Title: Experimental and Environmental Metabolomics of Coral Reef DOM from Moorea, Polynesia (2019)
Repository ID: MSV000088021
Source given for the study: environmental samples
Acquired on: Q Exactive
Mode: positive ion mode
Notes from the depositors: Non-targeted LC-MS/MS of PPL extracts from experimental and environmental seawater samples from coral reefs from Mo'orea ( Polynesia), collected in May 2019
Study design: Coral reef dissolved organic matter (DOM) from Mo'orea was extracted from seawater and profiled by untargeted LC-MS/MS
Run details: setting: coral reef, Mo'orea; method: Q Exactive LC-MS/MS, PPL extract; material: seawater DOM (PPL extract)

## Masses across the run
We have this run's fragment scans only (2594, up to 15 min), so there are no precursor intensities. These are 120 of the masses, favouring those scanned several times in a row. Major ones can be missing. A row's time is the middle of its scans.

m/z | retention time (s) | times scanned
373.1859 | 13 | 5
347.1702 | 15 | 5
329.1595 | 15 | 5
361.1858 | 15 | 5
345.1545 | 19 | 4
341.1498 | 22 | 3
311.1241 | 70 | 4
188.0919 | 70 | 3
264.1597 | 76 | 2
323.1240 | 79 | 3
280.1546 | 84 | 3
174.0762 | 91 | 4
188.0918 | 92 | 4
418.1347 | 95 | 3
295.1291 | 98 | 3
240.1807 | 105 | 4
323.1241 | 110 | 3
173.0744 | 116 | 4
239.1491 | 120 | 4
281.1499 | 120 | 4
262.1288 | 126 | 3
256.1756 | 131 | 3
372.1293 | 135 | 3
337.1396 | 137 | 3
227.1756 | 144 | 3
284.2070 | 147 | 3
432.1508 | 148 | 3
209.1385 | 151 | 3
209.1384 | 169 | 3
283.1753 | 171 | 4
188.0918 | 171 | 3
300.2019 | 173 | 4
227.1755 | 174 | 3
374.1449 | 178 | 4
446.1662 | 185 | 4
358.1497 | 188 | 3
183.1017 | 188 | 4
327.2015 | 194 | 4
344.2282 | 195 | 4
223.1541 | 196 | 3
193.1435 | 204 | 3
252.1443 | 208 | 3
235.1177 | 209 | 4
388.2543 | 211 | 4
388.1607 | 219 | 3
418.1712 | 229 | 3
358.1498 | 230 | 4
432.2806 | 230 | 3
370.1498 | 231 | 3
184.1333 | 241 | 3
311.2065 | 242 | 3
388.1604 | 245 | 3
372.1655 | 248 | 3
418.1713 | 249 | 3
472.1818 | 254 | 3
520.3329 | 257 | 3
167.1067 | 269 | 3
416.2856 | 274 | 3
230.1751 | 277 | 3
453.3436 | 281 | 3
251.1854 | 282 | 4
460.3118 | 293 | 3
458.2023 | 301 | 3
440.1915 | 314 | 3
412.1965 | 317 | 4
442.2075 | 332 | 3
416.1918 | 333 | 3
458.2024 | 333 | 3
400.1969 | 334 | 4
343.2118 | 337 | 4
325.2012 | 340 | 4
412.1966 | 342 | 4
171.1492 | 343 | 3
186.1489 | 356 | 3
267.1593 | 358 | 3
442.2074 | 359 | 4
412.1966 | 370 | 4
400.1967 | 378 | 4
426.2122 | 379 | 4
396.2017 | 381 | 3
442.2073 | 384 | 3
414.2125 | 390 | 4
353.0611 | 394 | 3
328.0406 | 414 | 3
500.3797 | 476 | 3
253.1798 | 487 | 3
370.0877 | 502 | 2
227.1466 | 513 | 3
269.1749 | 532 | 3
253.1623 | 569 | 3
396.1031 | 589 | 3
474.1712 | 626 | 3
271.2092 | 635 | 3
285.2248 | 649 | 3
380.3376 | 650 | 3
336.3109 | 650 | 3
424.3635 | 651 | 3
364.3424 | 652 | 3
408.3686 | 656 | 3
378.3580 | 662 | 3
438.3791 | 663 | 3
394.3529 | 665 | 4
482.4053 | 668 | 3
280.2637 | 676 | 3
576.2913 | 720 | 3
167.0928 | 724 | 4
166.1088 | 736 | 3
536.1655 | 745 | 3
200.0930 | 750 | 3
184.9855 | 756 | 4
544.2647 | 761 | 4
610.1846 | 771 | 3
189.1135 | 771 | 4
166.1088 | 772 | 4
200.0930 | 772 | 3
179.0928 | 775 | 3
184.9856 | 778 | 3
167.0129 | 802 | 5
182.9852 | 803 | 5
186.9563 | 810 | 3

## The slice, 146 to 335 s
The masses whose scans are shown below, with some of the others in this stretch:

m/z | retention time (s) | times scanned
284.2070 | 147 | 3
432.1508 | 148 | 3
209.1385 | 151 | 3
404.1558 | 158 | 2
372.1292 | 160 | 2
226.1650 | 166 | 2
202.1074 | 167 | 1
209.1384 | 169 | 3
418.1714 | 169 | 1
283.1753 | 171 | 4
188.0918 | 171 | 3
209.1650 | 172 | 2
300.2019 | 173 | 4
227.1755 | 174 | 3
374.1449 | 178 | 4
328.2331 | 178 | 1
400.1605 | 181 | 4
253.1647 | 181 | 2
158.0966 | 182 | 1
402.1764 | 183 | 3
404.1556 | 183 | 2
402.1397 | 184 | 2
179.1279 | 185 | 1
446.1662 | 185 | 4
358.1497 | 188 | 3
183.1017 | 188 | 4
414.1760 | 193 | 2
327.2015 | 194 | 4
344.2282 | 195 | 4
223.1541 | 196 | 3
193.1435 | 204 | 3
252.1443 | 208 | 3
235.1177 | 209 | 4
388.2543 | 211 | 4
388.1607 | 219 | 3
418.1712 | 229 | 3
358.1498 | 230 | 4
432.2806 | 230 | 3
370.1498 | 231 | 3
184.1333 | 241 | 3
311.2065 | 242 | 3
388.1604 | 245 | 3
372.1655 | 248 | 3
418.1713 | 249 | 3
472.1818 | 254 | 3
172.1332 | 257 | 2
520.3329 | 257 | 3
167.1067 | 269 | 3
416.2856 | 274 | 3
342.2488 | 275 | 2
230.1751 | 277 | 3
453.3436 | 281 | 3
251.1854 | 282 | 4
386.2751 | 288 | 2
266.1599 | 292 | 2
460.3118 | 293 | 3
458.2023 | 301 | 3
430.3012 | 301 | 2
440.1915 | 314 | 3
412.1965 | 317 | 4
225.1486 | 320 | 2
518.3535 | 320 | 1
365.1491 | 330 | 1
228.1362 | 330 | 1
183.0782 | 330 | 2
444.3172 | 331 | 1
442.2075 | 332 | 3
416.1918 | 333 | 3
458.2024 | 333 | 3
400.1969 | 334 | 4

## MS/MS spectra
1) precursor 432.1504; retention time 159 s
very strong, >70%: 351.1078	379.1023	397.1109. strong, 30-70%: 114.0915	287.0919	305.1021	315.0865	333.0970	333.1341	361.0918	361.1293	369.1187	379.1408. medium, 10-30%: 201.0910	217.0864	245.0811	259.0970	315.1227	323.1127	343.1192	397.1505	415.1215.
Ion formula C18H26NO11+; adduct and structure open.
Annotated peaks: 201.0910: C13H13O2+ | 217.0864: C13H13O3+ | 259.0970: C15H15O4+ | 287.0919: C16H15O5+ | 305.1021: C16H17O6+ | 315.0865: C17H15O6+ | 323.1127: C16H19O7+ | 333.0970: C17H17O7+ | 351.1078: C17H19O8+ | 361.0918: C18H17O8+ | 369.1187: C17H21O9+ | 379.1023: C18H19O9+

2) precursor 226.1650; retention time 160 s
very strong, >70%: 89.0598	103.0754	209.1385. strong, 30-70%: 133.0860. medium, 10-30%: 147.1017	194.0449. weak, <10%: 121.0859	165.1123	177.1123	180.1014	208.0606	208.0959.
Likely COCCOCCOCCOCCO (C9H20O5, [M+NH4]+).
Annotated peaks: 89.0598: C4H9O2+ | 103.0754: C5H11O2+ (piece *CCOCCOC) | 133.0860: C6H13O3+ | 147.1017: C7H15O3+ (piece *CCOCCOCCOC) | 209.1385: C9H21O5+
Possible structures for C9H20O5 [M+NH4]+ (probability): COCCOCCOCCOCCO, p=0.70 | not listed, p=0.30

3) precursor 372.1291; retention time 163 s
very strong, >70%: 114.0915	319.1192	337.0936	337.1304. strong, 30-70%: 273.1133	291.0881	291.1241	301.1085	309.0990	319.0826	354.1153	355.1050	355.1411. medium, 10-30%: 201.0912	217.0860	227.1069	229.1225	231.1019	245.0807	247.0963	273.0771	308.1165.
Ion formula C16H22NO9+; adduct and structure open.

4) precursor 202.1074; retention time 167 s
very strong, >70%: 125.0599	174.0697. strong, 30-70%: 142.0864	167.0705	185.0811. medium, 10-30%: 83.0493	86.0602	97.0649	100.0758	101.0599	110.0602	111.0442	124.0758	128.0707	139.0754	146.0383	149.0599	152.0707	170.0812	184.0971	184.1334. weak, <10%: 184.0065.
Losses from the precursor: NH3 to 185.0811, H2O + NH3 to 167.0705, C2H4O2 to 142.0864, C3H9NO2 to 111.0442. Low-mass fragments fit 170.0812 C8H12NO3+, 142.0864 C7H12NO2+, 139.0754 C8H11O2+, 128.0707 C6H10NO2+, 125.0599 C7H9O2+, 124.0758 C7H10NO+, 111.0442 C6H7O2+, 110.0602 C6H8NO+, 101.0599 C5H9O2+, 100.0758 C5H10NO+, 97.0649 C6H9O+, 86.0602 C4H8NO+, 83.0493 C5H7O+. No confident formula. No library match.

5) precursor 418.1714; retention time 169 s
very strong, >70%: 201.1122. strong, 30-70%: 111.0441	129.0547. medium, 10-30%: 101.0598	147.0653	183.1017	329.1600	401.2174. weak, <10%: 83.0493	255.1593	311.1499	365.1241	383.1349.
Tentative composition C18H28NO10+. This scan alone may not settle the call.
Annotated peaks: 83.0493: C5H7O+ | 101.0598: C5H9O2+ | 111.0441: C6H7O2+ | 129.0547: C6H9O3+ | 147.0653: C6H11O4+ | 183.1017: C10H15O3+ | 201.1122: C10H17O4+ | 255.1593: C14H23O4+ | 329.1600: C16H25O7+

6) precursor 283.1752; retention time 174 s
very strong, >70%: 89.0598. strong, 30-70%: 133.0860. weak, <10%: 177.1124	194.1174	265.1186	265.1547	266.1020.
Likely Hexaethylene glycol, OCCOCCOCCOCCOCCOCCO (C12H26O7, [M+H]+). Class: Organooxygen compounds.
Annotated peaks: 89.0598: C4H9O2+ (piece *CCOCCO) | 133.0860: C6H13O3+ (piece *CCOCCOCCO) | 177.1124: C8H17O4+ (piece *CCOCCOCCOCCO)
Possible structures for C12H26O7 [M+H]+ (probability): Hexaethylene glycol, OCCOCCOCCOCCOCCOCCO, p=0.83 | not listed, p=0.17

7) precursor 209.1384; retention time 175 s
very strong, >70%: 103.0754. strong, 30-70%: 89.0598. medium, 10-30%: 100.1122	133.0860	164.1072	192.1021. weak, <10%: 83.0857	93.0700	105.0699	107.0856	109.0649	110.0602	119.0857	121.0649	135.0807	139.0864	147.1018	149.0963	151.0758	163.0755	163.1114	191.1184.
This mass peaks at the same time as that of scan 2, and the two masses fit one molecule, C9H20O5, as [M+NH4]+ there and [M+H]+ here. [M+H]+ of C9H20O5; best candidate, uncertain: COCCOCCOCCOCCO.
Annotated peaks: 83.0857: C6H11+ | 89.0598: C4H9O2+ | 93.0700: C7H9+ | 103.0754: C5H11O2+ | 109.0649: C7H9O+ | 121.0649: C8H9O+ | 133.0860: C6H13O3+ | 147.1018: C7H15O3+
Possible structures for C9H20O5 [M+H]+ (probability): COCCOCCOCCOCCO, p=0.57 | not listed, p=0.43

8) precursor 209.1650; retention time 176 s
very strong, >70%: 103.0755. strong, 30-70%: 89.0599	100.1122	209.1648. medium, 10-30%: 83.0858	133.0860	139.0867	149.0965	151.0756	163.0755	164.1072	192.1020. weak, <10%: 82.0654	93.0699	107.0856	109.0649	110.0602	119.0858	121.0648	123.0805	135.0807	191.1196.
Tentative composition C12H21N2O+. This scan alone may not settle the call. Much of the strong signal is not assigned to this ion.

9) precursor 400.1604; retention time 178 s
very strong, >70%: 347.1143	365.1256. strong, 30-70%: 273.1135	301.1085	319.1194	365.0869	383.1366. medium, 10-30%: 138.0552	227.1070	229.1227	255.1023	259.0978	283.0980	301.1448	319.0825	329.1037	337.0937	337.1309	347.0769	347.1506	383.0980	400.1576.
Ion formula C18H26NO9+; adduct and structure open.

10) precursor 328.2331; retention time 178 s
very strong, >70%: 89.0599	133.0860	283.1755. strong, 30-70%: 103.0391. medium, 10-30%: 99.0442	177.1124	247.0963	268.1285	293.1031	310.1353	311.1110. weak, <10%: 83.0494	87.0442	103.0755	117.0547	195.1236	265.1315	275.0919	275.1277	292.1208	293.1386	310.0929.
Likely formula C14H30O7 ([M+NH4]+, ion C14H34NO7+). Class: Organooxygen compounds.
Annotated peaks: 83.0494: C5H7O+ | 87.0442: C4H7O2+ | 89.0599: C4H9O2+ | 99.0442: C5H7O2+ | 103.0391: C4H7O3+ | 103.0755: C5H11O2+ | 117.0547: C5H9O3+ | 133.0860: C6H13O3+ | 177.1124: C8H17O4+ | 195.1236: C8H19O5+ | 283.1755: C12H27O7+
Possible structures for C14H30O7 [M+NH4]+ (probability): CCOCCOCCOCCOCCOCCOCCO, p=0.38 | CCC(O)COCCOCCOCCOCCOCCO, p=0.04 | not listed, p=0.58

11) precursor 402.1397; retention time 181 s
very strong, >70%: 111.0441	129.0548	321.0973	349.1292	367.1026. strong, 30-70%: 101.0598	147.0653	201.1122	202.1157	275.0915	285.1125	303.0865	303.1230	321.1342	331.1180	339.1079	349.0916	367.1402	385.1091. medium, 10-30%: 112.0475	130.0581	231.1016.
Likely formula C17H20O10 ([M+NH4]+, ion C17H24NO10+).
Annotated peaks: 101.0598: C5H9O2+ | 111.0441: C6H7O2+ | 129.0548: C6H9O3+ | 147.0653: C6H11O4+ | 201.1122: C10H17O4+ | 231.1016: C14H15O3+ | 275.0915: C15H15O5+ | 303.0865: C16H15O6+ | 321.0973: C16H17O7+ | 339.1079: C16H19O8+ | 349.0916: C17H17O8+ | 367.1026: C17H19O9+

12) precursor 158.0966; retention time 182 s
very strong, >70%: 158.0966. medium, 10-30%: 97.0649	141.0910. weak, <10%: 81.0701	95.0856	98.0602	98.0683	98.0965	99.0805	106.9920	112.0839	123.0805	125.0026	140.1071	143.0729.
Tentative composition C11H12N+. This spectrum alone may not be enough to confirm it.

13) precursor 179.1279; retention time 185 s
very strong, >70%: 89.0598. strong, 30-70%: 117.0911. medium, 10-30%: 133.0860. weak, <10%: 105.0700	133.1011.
[M+H]+ of C8H18O4; a weak lead is 2-[2-(2-Ethoxyethoxy)ethoxy]ethanol, CCOCCOCCOCCO or something close to it. Class: Organooxygen compounds.
Annotated peaks: 89.0598: C4H9O2+ | 117.0911: C6H13O2+ | 133.0860: C6H13O3+
Possible structures for C8H18O4 [M+H]+ (probability): 2-[2-(2-Ethoxyethoxy)ethoxy]ethanol, CCOCCOCCOCCO, p=0.28 | not listed, p=0.72

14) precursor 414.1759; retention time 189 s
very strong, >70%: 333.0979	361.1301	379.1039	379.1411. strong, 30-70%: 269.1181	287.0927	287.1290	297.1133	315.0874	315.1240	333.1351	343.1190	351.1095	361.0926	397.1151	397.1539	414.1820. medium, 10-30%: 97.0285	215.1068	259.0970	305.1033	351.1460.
Likely formula C19H24O9 ([M+NH4]+, ion C19H28NO9+).

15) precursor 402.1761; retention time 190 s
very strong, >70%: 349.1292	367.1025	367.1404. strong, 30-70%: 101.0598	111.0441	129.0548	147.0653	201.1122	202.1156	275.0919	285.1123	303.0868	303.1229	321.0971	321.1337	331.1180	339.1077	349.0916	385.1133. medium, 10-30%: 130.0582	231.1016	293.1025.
Likely formula C18H24O9 ([M+NH4]+, ion C18H28NO9+).
Annotated peaks: 101.0598: C5H9O2+ | 111.0441: C6H7O2+ | 129.0548: C6H9O3+ | 147.0653: C6H11O4+ | 201.1122: C10H17O4+ | 275.0919: C15H15O5+ | 285.1123: C17H17O4+ | 293.1025: C15H17O6+ | 303.0868: C16H15O6+ | 303.1229: C17H19O5+ | 321.0971: C16H17O7+ | 321.1337: C17H21O6+ | 331.1180: C18H19O6+ | 339.1077: C16H19O8+ | 349.1292: C18H21O7+

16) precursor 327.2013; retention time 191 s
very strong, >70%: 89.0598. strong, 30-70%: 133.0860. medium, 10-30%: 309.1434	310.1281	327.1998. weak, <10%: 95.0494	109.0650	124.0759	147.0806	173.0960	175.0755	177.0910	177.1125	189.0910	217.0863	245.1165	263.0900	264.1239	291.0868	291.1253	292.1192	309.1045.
[M+H]+ of C14H30O8; a weak lead is heptaethylene glycol, OCCOCCOCCOCCOCCOCCOCCO or something close to it.
Annotated peaks: 89.0598: C4H9O2+ | 95.0494: C6H7O+ | 109.0650: C7H9O+ | 133.0860: C6H13O3+ | 147.0806: C10H11O+ | 173.0960: C12H13O+ | 175.0755: C11H11O2+ | 177.0910: C11H13O2+ | 177.1125: C8H17O4+ | 327.1998: C14H31O8+ precursor
Possible structures for C14H30O8 [M+H]+ (probability): heptaethylene glycol, OCCOCCOCCOCCOCCOCCOCCO, p=0.14 | not listed, p=0.86

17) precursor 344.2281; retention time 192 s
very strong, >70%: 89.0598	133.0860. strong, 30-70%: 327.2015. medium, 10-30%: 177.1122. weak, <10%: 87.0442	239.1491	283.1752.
Elutes with scan 16, and together they fit one molecule, C14H30O8, as [M+H]+ there and [M+NH4]+ here. C14H30O8, seen as [M+NH4]+; assigned to heptaethylene glycol, OCCOCCOCCOCCOCCOCCOCCO. Class: Organooxygen compounds.
Annotated peaks: 89.0598: C4H9O2+ (piece *CCOCCO) | 133.0860: C6H13O3+ (piece *CCOCCOCCO) | 177.1122: C8H17O4+ (piece *CCOCCOCCOCCO) | 327.2015: C14H31O8+
Possible structures for C14H30O8 [M+NH4]+ (probability): heptaethylene glycol, OCCOCCOCCOCCOCCOCCOCCO, p=0.96 | not listed, p=0.04

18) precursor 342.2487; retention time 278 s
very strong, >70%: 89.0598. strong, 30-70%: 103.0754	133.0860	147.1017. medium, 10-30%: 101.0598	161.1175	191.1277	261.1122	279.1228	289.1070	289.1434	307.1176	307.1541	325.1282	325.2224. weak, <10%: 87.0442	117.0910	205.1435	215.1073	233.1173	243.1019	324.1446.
Likely formula C15H32O7 ([M+NH4]+, ion C15H36NO7+). Class: Organooxygen compounds.
Annotated peaks: 87.0442: C4H7O2+ | 89.0598: C4H9O2+ | 101.0598: C5H9O2+ | 103.0754: C5H11O2+ | 117.0910: C6H13O2+ | 133.0860: C6H13O3+ | 147.1017: C7H15O3+ | 161.1175: C8H17O3+ | 325.2224: C15H33O7+

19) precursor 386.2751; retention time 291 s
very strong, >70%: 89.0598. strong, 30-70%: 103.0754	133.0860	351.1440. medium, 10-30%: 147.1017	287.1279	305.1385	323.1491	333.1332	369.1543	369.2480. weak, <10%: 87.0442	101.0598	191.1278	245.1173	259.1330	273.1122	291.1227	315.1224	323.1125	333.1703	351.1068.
Likely formula C17H36O8 ([M+NH4]+, ion C17H40NO8+). Class: Organooxygen compounds.
Annotated peaks: 87.0442: C4H7O2+ | 89.0598: C4H9O2+ | 101.0598: C5H9O2+ | 103.0754: C5H11O2+ | 133.0860: C6H13O3+ | 147.1017: C7H15O3+ | 191.1278: C9H19O4+ | 369.2480: C17H37O8+

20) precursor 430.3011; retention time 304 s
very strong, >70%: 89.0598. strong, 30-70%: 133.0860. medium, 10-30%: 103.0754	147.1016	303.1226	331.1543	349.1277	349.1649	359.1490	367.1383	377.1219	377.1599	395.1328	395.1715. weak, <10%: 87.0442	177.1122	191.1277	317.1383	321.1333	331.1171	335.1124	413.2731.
Likely formula C19H40O9 ([M+NH4]+, ion C19H44NO9+). Class: Organooxygen compounds.
Annotated peaks: 87.0442: C4H7O2+ | 89.0598: C4H9O2+ | 103.0754: C5H11O2+ | 133.0860: C6H13O3+ | 147.1016: C7H15O3+ | 177.1122: C8H17O4+ | 191.1277: C9H19O4+

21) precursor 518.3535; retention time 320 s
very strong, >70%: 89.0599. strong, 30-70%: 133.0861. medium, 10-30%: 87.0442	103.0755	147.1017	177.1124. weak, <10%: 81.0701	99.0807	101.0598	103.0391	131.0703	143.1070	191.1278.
Likely formula C23H48O11 ([M+NH4]+, ion C23H52NO11+). Class: Organooxygen compounds.
Annotated peaks: 81.0701: C6H9+ | 87.0442: C4H7O2+ | 89.0599: C4H9O2+ | 99.0807: C6H11O+ | 101.0598: C5H9O2+ | 103.0391: C4H7O3+ | 103.0755: C5H11O2+ | 133.0861: C6H13O3+ | 143.1070: C8H15O2+ | 147.1017: C7H15O3+ | 177.1124: C8H17O4+ | 191.1278: C9H19O4+

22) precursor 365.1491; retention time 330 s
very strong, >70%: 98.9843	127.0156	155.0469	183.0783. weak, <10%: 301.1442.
Ion formula C12H31O8P2+; adduct and structure open. Class: Organic phosphoric acids and derivatives.
Annotated peaks: 98.9843: H4O4P+ | 127.0156: C2H8O4P+ | 155.0469: C4H12O4P+ | 183.0783: C6H16O4P+

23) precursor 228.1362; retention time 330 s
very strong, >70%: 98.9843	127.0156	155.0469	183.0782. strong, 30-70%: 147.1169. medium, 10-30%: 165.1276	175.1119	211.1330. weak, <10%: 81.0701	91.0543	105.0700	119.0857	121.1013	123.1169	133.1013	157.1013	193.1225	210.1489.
Ion formula C8H23NO4P+; adduct and structure open.
Annotated peaks: 81.0701: C6H9+ | 91.0543: C7H7+ | 98.9843: H4O4P+ | 105.0700: C8H9+ | 127.0156: C2H8O4P+ | 155.0469: C4H12O4P+ | 183.0782: C6H16O4P+

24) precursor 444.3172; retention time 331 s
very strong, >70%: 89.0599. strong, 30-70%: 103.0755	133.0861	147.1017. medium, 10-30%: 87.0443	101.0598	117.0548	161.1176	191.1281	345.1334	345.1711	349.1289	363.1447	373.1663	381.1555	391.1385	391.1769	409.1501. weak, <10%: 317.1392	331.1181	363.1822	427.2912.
Likely formula C20H42O9 ([M+NH4]+, ion C20H46NO9+). Class: Organooxygen compounds.
Annotated peaks: 87.0443: C4H7O2+ | 89.0599: C4H9O2+ | 101.0598: C5H9O2+ | 103.0755: C5H11O2+ | 117.0548: C5H9O3+ | 133.0861: C6H13O3+ | 147.1017: C7H15O3+ | 161.1176: C8H17O3+ | 191.1281: C9H19O4+ | 427.2912: C20H43O9+

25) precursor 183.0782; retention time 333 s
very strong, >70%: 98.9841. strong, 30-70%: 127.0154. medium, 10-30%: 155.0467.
Likely Triethyl phosphate, CCOP(=O)(OCC)OCC or a close isomer (C6H15O4P, [M+H]+). Class: Organic phosphoric acids and derivatives.
Annotated peaks: 98.9841: H4O4P+ | 127.0154: C2H8O4P+ | 155.0467: C4H12O4P+
Possible structures for C6H15O4P [M+H]+ (probability): Triethyl phosphate, CCOP(=O)(OCC)OCC, p=0.49 | not listed, p=0.51

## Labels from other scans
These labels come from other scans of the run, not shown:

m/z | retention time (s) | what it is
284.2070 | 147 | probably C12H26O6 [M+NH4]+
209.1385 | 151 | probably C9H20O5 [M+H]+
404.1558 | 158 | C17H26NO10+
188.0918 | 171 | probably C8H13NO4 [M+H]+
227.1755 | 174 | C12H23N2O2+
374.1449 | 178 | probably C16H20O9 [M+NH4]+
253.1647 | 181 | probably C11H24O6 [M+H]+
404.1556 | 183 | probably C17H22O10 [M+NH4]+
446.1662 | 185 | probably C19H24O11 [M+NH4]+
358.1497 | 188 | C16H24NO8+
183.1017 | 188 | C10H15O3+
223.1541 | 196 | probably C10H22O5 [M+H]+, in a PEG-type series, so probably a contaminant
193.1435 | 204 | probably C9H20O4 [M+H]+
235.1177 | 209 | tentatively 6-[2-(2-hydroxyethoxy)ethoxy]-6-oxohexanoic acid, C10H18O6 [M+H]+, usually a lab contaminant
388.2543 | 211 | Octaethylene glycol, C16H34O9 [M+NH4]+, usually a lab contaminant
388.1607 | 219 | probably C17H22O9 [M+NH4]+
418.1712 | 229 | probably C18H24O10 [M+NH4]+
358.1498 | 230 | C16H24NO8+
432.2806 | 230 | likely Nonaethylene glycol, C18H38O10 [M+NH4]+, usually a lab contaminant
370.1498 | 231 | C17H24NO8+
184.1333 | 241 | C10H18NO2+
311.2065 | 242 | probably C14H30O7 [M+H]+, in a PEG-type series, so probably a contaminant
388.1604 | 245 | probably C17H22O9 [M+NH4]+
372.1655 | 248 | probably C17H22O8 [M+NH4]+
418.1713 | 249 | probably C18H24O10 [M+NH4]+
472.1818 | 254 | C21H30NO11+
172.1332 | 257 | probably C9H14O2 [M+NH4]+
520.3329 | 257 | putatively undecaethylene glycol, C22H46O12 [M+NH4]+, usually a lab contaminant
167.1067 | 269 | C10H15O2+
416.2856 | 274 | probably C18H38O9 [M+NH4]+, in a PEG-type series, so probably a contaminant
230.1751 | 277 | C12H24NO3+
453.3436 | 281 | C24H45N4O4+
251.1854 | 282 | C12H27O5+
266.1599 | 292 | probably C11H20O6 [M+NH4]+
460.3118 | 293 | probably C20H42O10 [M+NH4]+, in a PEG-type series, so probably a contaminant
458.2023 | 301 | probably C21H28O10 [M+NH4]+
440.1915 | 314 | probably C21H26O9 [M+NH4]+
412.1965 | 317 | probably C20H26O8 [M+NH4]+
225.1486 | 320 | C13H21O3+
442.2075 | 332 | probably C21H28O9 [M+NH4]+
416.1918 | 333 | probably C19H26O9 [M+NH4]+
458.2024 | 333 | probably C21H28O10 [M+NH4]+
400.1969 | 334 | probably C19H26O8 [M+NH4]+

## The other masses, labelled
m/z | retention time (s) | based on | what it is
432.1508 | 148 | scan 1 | C18H26NO11+
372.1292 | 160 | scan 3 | probably C16H22NO9+
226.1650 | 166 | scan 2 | likely COCCOCCOCCOCCO, C9H20O5 [M+NH4]+, usually a lab contaminant
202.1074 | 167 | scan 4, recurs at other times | unassigned (perhaps background, or a peak's tail)
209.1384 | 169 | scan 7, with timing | probably [M+H]+ of the molecule that gives 226.1650 (likely COCCOCCOCCOCCO), usually a lab contaminant
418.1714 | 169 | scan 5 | tentatively C18H28NO10+
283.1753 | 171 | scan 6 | likely Hexaethylene glycol, C12H26O7 [M+H]+, usually a lab contaminant
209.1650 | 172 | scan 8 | tentatively C12H21N2O+ (the spectrum may be mixed)
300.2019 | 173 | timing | probably [M+NH4]+ of the molecule that gives 283.1753 (likely Hexaethylene glycol), usually a lab contaminant
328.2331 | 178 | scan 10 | probably C14H30O7 [M+NH4]+
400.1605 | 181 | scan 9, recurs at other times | probably C18H26NO9+ (perhaps background, or a peak's tail)
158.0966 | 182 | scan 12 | tentatively C11H12N+
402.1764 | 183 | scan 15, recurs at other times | probably C18H24O9 [M+NH4]+ (perhaps background, or a peak's tail)
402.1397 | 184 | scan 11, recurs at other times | probably C17H20O10 [M+NH4]+ (perhaps background, or a peak's tail)
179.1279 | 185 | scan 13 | tentatively 2-[2-(2-Ethoxyethoxy)ethoxy]ethanol or an isomer, C8H18O4 [M+H]+, usually a lab contaminant
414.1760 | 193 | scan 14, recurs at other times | probably C19H24O9 [M+NH4]+ (perhaps background, or a peak's tail)
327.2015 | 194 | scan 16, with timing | probably [M+H]+ of the molecule that gives 344.2282 (heptaethylene glycol), usually a lab contaminant
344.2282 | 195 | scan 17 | heptaethylene glycol, C14H30O8 [M+NH4]+, usually a lab contaminant
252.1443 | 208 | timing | probably [M+NH4]+ of the molecule that gives 235.1177 (C10H18O6), usually a lab contaminant
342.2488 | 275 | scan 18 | probably C15H32O7 [M+NH4]+, in a PEG-type series, so probably a contaminant
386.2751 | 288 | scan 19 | probably C17H36O8 [M+NH4]+, in a PEG-type series, so probably a contaminant
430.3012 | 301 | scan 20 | probably C19H40O9 [M+NH4]+, in a PEG-type series, so probably a contaminant
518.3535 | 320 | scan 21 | probably C23H48O11 [M+NH4]+, in a PEG-type series, so probably a contaminant
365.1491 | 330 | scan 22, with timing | probably [2M+H]+ of the molecule that gives 183.0782 (likely Triethyl phosphate or an isomer), usually a lab contaminant
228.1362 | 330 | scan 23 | C8H23NO4P+
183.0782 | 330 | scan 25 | likely Triethyl phosphate or an isomer, C6H15O4P [M+H]+, usually a lab contaminant
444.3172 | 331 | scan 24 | probably C20H42O9 [M+NH4]+

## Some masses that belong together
- At 166 s, 2 masses probably come from one molecule, likely COCCOCCOCCOCCO (C9H20O5), usually a lab contaminant: 226.1650 [M+NH4]+ and 209.1384 [M+H]+.
- At 171 s, 2 masses probably come from one molecule, likely Hexaethylene glycol (C12H26O7), usually a lab contaminant: 283.1753 [M+H]+ and 300.2019 [M+NH4]+.
- At 195 s, 2 masses probably come from one molecule, heptaethylene glycol (C14H30O8), usually a lab contaminant: 344.2282 [M+NH4]+ and 327.2015 [M+H]+.
- At 209 s, 2 masses probably come from one molecule, tentatively 6-[2-(2-hydroxyethoxy)ethoxy]-6-oxohexanoic acid (C10H18O6), usually a lab contaminant: 235.1177 [M+H]+ and 252.1443 [M+NH4]+.
- At 330 s, 2 masses probably come from one molecule, likely Triethyl phosphate or an isomer (C6H15O4P), usually a lab contaminant: 183.0782 [M+H]+ and 365.1491 [2M+H]+.